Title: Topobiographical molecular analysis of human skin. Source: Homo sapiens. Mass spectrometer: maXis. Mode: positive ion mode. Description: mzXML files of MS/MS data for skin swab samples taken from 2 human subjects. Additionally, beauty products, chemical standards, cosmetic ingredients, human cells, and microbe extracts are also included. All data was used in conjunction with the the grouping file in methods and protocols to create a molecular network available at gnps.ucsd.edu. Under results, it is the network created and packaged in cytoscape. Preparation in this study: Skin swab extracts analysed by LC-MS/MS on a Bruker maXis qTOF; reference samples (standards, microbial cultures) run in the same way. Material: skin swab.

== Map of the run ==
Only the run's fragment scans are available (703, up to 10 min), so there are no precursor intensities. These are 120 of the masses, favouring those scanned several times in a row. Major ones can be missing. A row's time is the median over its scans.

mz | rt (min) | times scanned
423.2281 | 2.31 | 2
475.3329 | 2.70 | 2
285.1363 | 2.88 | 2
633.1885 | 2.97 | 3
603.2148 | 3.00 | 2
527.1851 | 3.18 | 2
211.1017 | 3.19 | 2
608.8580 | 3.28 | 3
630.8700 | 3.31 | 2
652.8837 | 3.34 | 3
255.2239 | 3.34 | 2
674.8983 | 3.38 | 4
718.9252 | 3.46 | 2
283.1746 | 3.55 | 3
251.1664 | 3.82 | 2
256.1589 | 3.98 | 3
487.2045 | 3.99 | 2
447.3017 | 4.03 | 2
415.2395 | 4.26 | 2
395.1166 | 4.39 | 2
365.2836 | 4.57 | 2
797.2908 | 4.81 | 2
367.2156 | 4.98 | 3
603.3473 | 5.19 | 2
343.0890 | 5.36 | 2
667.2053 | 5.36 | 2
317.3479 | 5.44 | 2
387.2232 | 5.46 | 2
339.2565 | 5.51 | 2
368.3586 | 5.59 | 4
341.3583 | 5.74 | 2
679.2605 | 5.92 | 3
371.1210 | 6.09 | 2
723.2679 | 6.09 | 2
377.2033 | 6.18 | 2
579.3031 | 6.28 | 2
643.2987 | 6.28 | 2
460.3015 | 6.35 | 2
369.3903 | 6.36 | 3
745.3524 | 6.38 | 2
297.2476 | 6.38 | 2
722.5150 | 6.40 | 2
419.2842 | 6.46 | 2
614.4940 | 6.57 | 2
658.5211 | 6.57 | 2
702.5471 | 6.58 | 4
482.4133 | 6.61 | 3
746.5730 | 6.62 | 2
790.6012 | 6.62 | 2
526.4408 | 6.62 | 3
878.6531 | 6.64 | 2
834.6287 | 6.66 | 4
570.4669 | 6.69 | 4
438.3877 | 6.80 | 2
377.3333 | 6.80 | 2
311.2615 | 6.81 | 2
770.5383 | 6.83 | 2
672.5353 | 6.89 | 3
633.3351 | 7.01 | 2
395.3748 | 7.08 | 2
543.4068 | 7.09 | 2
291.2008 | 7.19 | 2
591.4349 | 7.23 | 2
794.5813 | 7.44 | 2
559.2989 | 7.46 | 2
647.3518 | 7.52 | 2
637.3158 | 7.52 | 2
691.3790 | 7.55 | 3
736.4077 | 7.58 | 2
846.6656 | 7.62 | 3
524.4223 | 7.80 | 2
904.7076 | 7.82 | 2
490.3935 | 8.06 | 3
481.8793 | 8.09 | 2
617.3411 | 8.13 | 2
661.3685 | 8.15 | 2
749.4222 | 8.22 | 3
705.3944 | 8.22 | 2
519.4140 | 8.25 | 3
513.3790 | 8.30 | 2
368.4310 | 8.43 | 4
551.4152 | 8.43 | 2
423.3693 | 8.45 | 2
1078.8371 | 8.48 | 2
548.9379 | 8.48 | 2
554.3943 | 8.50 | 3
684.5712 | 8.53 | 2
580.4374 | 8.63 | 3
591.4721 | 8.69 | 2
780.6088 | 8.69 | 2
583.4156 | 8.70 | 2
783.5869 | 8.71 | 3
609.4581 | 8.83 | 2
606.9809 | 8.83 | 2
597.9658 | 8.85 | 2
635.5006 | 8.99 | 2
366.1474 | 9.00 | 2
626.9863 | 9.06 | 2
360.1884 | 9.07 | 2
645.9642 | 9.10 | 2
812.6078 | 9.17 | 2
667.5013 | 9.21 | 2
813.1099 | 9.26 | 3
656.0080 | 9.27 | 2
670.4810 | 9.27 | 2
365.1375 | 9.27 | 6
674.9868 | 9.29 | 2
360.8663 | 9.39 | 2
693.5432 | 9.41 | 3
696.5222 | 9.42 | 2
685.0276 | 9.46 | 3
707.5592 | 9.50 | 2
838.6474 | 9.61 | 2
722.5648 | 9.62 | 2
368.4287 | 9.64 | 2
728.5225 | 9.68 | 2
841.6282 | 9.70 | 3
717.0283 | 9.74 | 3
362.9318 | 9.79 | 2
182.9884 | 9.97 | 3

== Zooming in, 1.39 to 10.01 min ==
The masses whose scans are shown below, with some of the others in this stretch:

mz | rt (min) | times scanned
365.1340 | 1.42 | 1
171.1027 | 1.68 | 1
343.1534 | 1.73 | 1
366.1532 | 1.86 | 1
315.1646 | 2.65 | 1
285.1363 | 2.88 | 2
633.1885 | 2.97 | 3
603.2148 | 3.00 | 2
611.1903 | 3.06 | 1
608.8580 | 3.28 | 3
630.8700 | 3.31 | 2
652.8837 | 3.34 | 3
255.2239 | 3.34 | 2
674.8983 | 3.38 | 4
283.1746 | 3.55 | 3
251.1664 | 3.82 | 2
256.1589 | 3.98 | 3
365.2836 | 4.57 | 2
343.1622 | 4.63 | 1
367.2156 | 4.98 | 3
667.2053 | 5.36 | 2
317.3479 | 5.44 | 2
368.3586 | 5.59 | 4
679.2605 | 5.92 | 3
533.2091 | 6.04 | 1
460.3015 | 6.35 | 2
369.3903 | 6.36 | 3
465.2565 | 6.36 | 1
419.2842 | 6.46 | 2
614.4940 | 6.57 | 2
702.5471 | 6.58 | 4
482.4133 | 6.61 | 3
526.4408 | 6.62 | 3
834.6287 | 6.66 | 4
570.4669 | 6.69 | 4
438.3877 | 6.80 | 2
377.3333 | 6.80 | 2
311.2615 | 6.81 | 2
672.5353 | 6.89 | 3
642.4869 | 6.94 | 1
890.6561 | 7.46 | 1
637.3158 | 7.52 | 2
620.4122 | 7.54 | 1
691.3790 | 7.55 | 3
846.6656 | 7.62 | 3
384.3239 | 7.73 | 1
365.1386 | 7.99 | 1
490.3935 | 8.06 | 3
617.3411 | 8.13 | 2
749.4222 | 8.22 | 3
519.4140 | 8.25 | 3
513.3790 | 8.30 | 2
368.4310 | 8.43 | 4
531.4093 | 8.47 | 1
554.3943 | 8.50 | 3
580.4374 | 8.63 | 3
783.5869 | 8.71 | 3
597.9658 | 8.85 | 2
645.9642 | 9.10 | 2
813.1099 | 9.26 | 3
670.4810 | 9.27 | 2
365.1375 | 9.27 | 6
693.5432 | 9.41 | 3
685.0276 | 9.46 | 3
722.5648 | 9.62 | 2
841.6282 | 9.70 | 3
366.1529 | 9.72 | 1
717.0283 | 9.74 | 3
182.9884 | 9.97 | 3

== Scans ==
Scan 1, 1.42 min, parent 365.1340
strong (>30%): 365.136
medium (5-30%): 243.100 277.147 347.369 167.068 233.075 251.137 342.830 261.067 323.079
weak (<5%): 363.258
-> [M+Na]+ of C20H22O5; best candidate, uncertain: Di(propylene glycol) dibenzoate, CC(COCC(C)OC(=O)c1ccccc1)OC(=O)c1ccccc1. Another ion of the same compound would help confirm this.
Peaks: m/z 233.075 C11H14NaO4+; m/z 251.137 C16H20NaO+; m/z 365.136 C20H22NaO5+ (precursor)

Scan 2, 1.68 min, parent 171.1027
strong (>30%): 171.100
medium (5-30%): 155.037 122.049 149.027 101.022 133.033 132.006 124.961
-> Best ion formula, uncertain: C9H15O3+. A better scan would help confirm this.

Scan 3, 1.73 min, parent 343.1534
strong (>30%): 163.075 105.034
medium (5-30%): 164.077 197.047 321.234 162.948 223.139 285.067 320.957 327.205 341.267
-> [M+H]+ of C20H22O5; best candidate, uncertain: Di(propylene glycol) dibenzoate, CC(COCC(C)OC(=O)c1ccccc1)OC(=O)c1ccccc1. A better scan would help confirm this.
Peaks: m/z 105.034 C7H5O+; m/z 163.075 C10H11O2+
Possible structures for C20H22O5 [M+H]+ (probability): Di(propylene glycol) dibenzoate, CC(COCC(C)OC(=O)c1ccccc1)OC(=O)c1ccccc1 0.53; 2-(2-benzoyloxypropoxy)propyl benzoate, CC(COC(=O)c1ccccc1)OCC(C)OC(=O)c1ccccc1 0.18; 3-(3-benzoyloxypropoxy)propyl benzoate, O=C(OCCCOCCCOC(=O)c1ccccc1)c1ccccc1 0.06; 2-(1-benzoyloxypropan-2-yloxy)propyl benzoate, CC(COC(=O)c1ccccc1)OC(C)COC(=O)c1ccccc1 0.06; not listed 0.17

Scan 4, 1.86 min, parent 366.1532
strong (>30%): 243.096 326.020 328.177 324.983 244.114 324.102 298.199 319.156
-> Best ion formula, uncertain: C16H25NNaO7+. Another ion of the same compound would help confirm this.

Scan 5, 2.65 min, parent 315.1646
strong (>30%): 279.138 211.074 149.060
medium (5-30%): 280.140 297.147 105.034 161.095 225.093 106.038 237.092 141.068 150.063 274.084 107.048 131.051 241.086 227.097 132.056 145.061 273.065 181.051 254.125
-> Likely metal adduct ion.

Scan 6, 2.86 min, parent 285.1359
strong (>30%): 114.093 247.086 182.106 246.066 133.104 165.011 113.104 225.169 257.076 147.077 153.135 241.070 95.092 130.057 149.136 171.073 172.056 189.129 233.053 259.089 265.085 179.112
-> Best ion formula, uncertain: C14H21O6+. Another ion of the same compound would help confirm this.

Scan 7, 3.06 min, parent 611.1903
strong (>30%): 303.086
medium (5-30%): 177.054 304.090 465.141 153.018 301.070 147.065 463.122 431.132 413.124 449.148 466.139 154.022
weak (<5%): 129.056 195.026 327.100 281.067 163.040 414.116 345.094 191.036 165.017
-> C28H35O15+; most likely C28H34O15 as [M+H]+. No structure assigned.
Peaks: m/z 147.065 C6H11O4+; m/z 153.018 C7H5O4+; m/z 163.040 C9H7O3+; m/z 177.054 C10H9O3+; m/z 195.026 C9H7O5+; m/z 281.067 C13H13O7+; m/z 301.070 C16H13O6+; m/z 303.086 C16H15O6+; m/z 327.100 C22H15O3+; m/z 431.132 C22H23O9+; m/z 463.122 C22H23O11+; m/z 465.141 C22H25O11+
Possible structures for C28H34O15 [M+H]+ (probability): Hesperidin, COc1ccc(C2CC(=O)c3c(O)cc(OC4OC(COC5OC(C)C(O)C(O)C5O)C(O)C(O)C4O)cc3O2)cc1O 0.25; Neohesperidin, COc1ccc(C2CC(=O)c3c(O)cc(OC4OC(CO)C(O)C(O)C4OC4OC(C)C(O)C(O)C4O)cc3O2)cc1O 0.07; COc1cc(C2CC(=O)c3c(O)cc(OC4OC(CO)C(O)C(O)C4OC4OC(C)C(O)C(O)C4O)cc3O2)ccc1O 0.05; not listed 0.63

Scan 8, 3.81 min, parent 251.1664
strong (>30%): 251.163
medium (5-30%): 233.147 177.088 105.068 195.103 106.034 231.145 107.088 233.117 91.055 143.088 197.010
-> Best ion formula, uncertain: C15H23O3+. A better scan would help confirm this.

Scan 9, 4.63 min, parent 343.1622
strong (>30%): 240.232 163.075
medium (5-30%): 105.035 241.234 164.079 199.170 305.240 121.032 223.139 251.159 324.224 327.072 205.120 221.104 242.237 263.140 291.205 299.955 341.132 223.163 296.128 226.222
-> Best ion formula, uncertain: C19H23N2O4+. A better scan would help confirm this. Much of the strong signal is not assigned to this ion.

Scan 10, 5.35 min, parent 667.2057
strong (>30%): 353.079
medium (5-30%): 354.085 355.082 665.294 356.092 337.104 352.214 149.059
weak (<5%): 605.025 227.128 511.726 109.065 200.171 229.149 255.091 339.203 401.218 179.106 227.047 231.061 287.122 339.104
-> Best ion formula, uncertain: C32H36NaO14+. A better scan would help confirm this.
Peaks: m/z 109.065 C7H9O+; m/z 149.059 C9H9O2+; m/z 227.128 C12H19O4+

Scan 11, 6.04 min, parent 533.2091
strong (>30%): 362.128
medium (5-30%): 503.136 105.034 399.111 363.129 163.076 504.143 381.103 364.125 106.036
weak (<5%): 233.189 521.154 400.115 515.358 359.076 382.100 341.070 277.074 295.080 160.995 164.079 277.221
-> Likely C#CCN(Cc1cc2c(=O)[nH]c(C)nc2cc1C)c1ccc(C(=O)NC(CCc2nn[nH]n2)C(=O)O)c(F)c1 (C26H25FN8O4, [M+H]+).
Possible structures for C26H25FN8O4 [M+H]+ (probability): C#CCN(Cc1cc2c(=O)[nH]c(C)nc2cc1C)c1ccc(C(=O)NC(CCc2nn[nH]n2)C(=O)O)c(F)c1 0.79; not listed 0.21

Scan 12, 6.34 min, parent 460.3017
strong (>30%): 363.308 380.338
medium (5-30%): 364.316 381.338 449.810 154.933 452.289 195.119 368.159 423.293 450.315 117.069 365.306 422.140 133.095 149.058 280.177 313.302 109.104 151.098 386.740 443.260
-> Best ion formula, uncertain: C20H47NO8P+. Another ion of the same compound would help confirm this.

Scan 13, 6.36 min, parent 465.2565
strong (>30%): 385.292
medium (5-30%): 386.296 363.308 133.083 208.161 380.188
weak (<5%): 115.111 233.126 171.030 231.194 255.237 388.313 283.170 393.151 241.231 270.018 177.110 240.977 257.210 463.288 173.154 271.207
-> Tentatively CCCCCCCCCCCCOCCOCCOCCOCCOP(=O)(O)O or a related isomer (C20H43O8P, [M+Na]+). Another ion of the same compound would help confirm this.
Peaks: m/z 115.111 C7H15O+; m/z 231.194 C13H27O3+; m/z 363.308 C20H43O5+; m/z 385.292 C20H42NaO5+ (loss of HPO3)

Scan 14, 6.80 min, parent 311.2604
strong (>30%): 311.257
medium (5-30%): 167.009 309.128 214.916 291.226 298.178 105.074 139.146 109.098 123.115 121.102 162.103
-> Best ion formula, uncertain: C19H35O3+. A better scan would help confirm this.

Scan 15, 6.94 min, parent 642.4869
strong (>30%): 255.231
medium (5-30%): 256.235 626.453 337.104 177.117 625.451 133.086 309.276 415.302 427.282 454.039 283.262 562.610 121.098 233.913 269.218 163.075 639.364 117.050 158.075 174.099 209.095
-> Best ion formula, uncertain: C33H69O11+. What was isolated is the M+1 isotope of that ion.

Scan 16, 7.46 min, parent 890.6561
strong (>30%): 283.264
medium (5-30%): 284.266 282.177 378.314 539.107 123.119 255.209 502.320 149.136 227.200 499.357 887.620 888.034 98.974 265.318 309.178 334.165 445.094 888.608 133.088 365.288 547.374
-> Best ion formula, uncertain: C48H93NO11P+. A better scan would help confirm this.
Peaks: m/z 227.200 C14H27O2+; m/z 255.209 C19H27+; m/z 283.264 C18H35O2+; m/z 334.165 C18H24NO5+; m/z 365.288 C19H41O6+; m/z 547.374 C29H56O7P+

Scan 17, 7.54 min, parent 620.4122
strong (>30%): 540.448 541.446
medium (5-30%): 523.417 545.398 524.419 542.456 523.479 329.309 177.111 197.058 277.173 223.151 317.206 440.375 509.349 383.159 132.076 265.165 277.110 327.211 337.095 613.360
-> Best ion formula, uncertain: C30H63KNO9+. Another ion of the same compound would help confirm this.

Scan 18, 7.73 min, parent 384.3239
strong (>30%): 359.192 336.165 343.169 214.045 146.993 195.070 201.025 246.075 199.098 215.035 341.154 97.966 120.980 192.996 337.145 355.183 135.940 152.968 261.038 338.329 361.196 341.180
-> Best ion formula, uncertain: C26H42NO+. A better scan would help confirm this.

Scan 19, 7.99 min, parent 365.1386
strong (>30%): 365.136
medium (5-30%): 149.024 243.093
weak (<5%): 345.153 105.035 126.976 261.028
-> Best ion formula, uncertain: C20H22NaO5+. Another ion of the same compound would help confirm this.

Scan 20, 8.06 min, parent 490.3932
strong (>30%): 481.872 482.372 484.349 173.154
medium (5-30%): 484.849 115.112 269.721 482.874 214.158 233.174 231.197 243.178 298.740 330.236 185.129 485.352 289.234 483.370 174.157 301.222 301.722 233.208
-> Best ion formula, uncertain: C30H52NO4+. A better scan would help confirm this. Much of the strong signal is not assigned to this ion.

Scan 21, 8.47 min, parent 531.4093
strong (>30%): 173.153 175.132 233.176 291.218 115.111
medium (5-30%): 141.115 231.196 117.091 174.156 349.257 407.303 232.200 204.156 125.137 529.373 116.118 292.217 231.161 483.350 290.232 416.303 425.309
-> Best ion formula, uncertain: C33H55O5+.
Peaks: m/z 115.111 C7H15O+; m/z 117.091 C6H13O2+; m/z 173.153 C10H21O2+; m/z 175.132 C9H19O3+; m/z 231.196 C13H27O3+; m/z 233.176 C12H25O4+; m/z 291.218 C15H31O5+; m/z 483.350 C31H47O4+

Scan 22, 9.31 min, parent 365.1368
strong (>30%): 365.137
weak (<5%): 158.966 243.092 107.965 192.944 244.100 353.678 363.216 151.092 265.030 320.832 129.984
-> Best ion formula, uncertain: C20H22NaO5+. A better scan would help confirm this.

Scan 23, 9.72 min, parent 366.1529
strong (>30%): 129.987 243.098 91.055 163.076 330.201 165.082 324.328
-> Best ion formula, uncertain: C16H25NNaO7+. Another ion of the same compound would help confirm this.
Peaks: m/z 91.055 C7H7+; m/z 163.076 C10H11O2+

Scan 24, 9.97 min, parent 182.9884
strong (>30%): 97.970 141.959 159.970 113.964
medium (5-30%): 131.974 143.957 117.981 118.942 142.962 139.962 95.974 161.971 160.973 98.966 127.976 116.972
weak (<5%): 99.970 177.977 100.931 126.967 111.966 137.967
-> Likely inorganic or metal-containing ion.

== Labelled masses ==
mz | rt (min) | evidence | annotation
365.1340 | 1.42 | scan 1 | tentatively Di(propylene glycol) dibenzoate, C20H22O5 [M+Na]+, usually a lab contaminant
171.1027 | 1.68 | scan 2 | tentatively C9H15O3+
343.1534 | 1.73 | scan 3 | tentatively Di(propylene glycol) dibenzoate, C20H22O5 [M+H]+, usually a lab contaminant
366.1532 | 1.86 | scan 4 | tentatively C16H25NNaO7+
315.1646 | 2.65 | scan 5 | probably a metal adduct ion
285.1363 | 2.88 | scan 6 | tentatively C14H21O6+
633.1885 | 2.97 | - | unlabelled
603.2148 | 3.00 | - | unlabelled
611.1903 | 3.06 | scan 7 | probably C28H34O15 [M+H]+
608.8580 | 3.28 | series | probably a PEG-type polymer or detergent, one of a series 44.026 Da apart in neutral mass
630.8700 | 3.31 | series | probably a PEG-type polymer or detergent, one of a series 44.026 Da apart in neutral mass
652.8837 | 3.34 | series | probably a PEG-type polymer or detergent, one of a series 44.026 Da apart in neutral mass
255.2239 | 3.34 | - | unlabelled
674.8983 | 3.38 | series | probably a PEG-type polymer or detergent, one of a series 44.026 Da apart in neutral mass
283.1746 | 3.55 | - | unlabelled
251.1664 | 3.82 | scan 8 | tentatively C15H23O3+
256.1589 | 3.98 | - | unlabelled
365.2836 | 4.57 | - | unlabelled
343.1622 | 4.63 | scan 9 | tentatively C19H23N2O4+ (the spectrum may be mixed)
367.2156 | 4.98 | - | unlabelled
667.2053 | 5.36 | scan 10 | tentatively C32H36NaO14+
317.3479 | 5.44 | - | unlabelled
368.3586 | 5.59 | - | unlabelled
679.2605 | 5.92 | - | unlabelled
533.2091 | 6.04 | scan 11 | likely C#CCN(Cc1cc2c(=O)[nH]c(C)nc2cc1C)c1ccc(C(=O)NC(CCc2nn[nH]n2)C(=O)O)c(F)c1, C26H25FN8O4 [M+H]+
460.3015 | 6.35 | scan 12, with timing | probably [M+NH4]+ of the molecule that gives 465.2565 (tentatively CCCCCCCCCCCCOCCOCCOCCOCCOP(=O)(O)O or an isomer), usually a lab contaminant
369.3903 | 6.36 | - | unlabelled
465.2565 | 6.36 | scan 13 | tentatively CCCCCCCCCCCCOCCOCCOCCOCCOP(=O)(O)O or an isomer, C20H43O8P [M+Na]+, usually a lab contaminant
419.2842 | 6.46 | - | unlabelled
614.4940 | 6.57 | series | probably a PEG-type polymer or detergent, one of a series 44.026 Da apart in neutral mass
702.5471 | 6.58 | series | probably a PEG-type polymer or detergent, one of a series 44.026 Da apart in neutral mass
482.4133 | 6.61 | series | probably a PEG-type polymer or detergent, one of a series 44.026 Da apart in neutral mass
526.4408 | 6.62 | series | probably a PEG-type polymer or detergent, one of a series 44.026 Da apart in neutral mass
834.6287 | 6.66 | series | probably a PEG-type polymer or detergent, one of a series 44.026 Da apart in neutral mass
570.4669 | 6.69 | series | probably a PEG-type polymer or detergent, one of a series 44.026 Da apart in neutral mass
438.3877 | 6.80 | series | probably a PEG-type polymer or detergent, one of a series 44.026 Da apart in neutral mass
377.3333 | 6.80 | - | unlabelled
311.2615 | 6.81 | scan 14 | tentatively C19H35O3+
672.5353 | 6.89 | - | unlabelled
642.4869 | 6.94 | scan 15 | perhaps an isotope peak of C33H69O11+
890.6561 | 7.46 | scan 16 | tentatively C48H93NO11P+
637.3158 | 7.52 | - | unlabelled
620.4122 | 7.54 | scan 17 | tentatively C30H63KNO9+
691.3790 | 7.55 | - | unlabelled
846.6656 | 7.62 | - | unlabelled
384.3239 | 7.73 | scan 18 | tentatively C26H42NO+
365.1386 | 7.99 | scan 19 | tentatively C20H22NaO5+
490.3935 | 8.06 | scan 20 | tentatively C30H52NO4+ (the spectrum may be mixed)
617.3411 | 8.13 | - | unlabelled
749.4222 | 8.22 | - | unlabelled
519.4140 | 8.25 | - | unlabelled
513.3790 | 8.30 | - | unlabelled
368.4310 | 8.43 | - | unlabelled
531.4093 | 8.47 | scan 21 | tentatively C33H55O5+
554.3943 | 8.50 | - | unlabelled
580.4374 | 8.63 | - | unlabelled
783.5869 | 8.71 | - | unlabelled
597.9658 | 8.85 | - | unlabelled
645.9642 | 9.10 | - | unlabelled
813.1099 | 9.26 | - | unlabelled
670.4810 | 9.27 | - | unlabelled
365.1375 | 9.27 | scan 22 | tentatively C20H22NaO5+
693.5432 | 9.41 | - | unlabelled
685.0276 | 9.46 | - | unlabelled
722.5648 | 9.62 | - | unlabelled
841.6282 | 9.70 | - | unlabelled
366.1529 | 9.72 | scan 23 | tentatively C16H25NNaO7+
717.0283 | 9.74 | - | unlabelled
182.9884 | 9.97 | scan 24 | probably an inorganic or metal-containing ion

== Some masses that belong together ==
- At 6.36 min, 2 masses probably come from one molecule, tentatively CCCCCCCCCCCCOCCOCCOCCOCCOP(=O)(O)O or an isomer (C20H43O8P), usually a lab contaminant: 465.2565 [M+Na]+ and 460.3015 [M+NH4]+.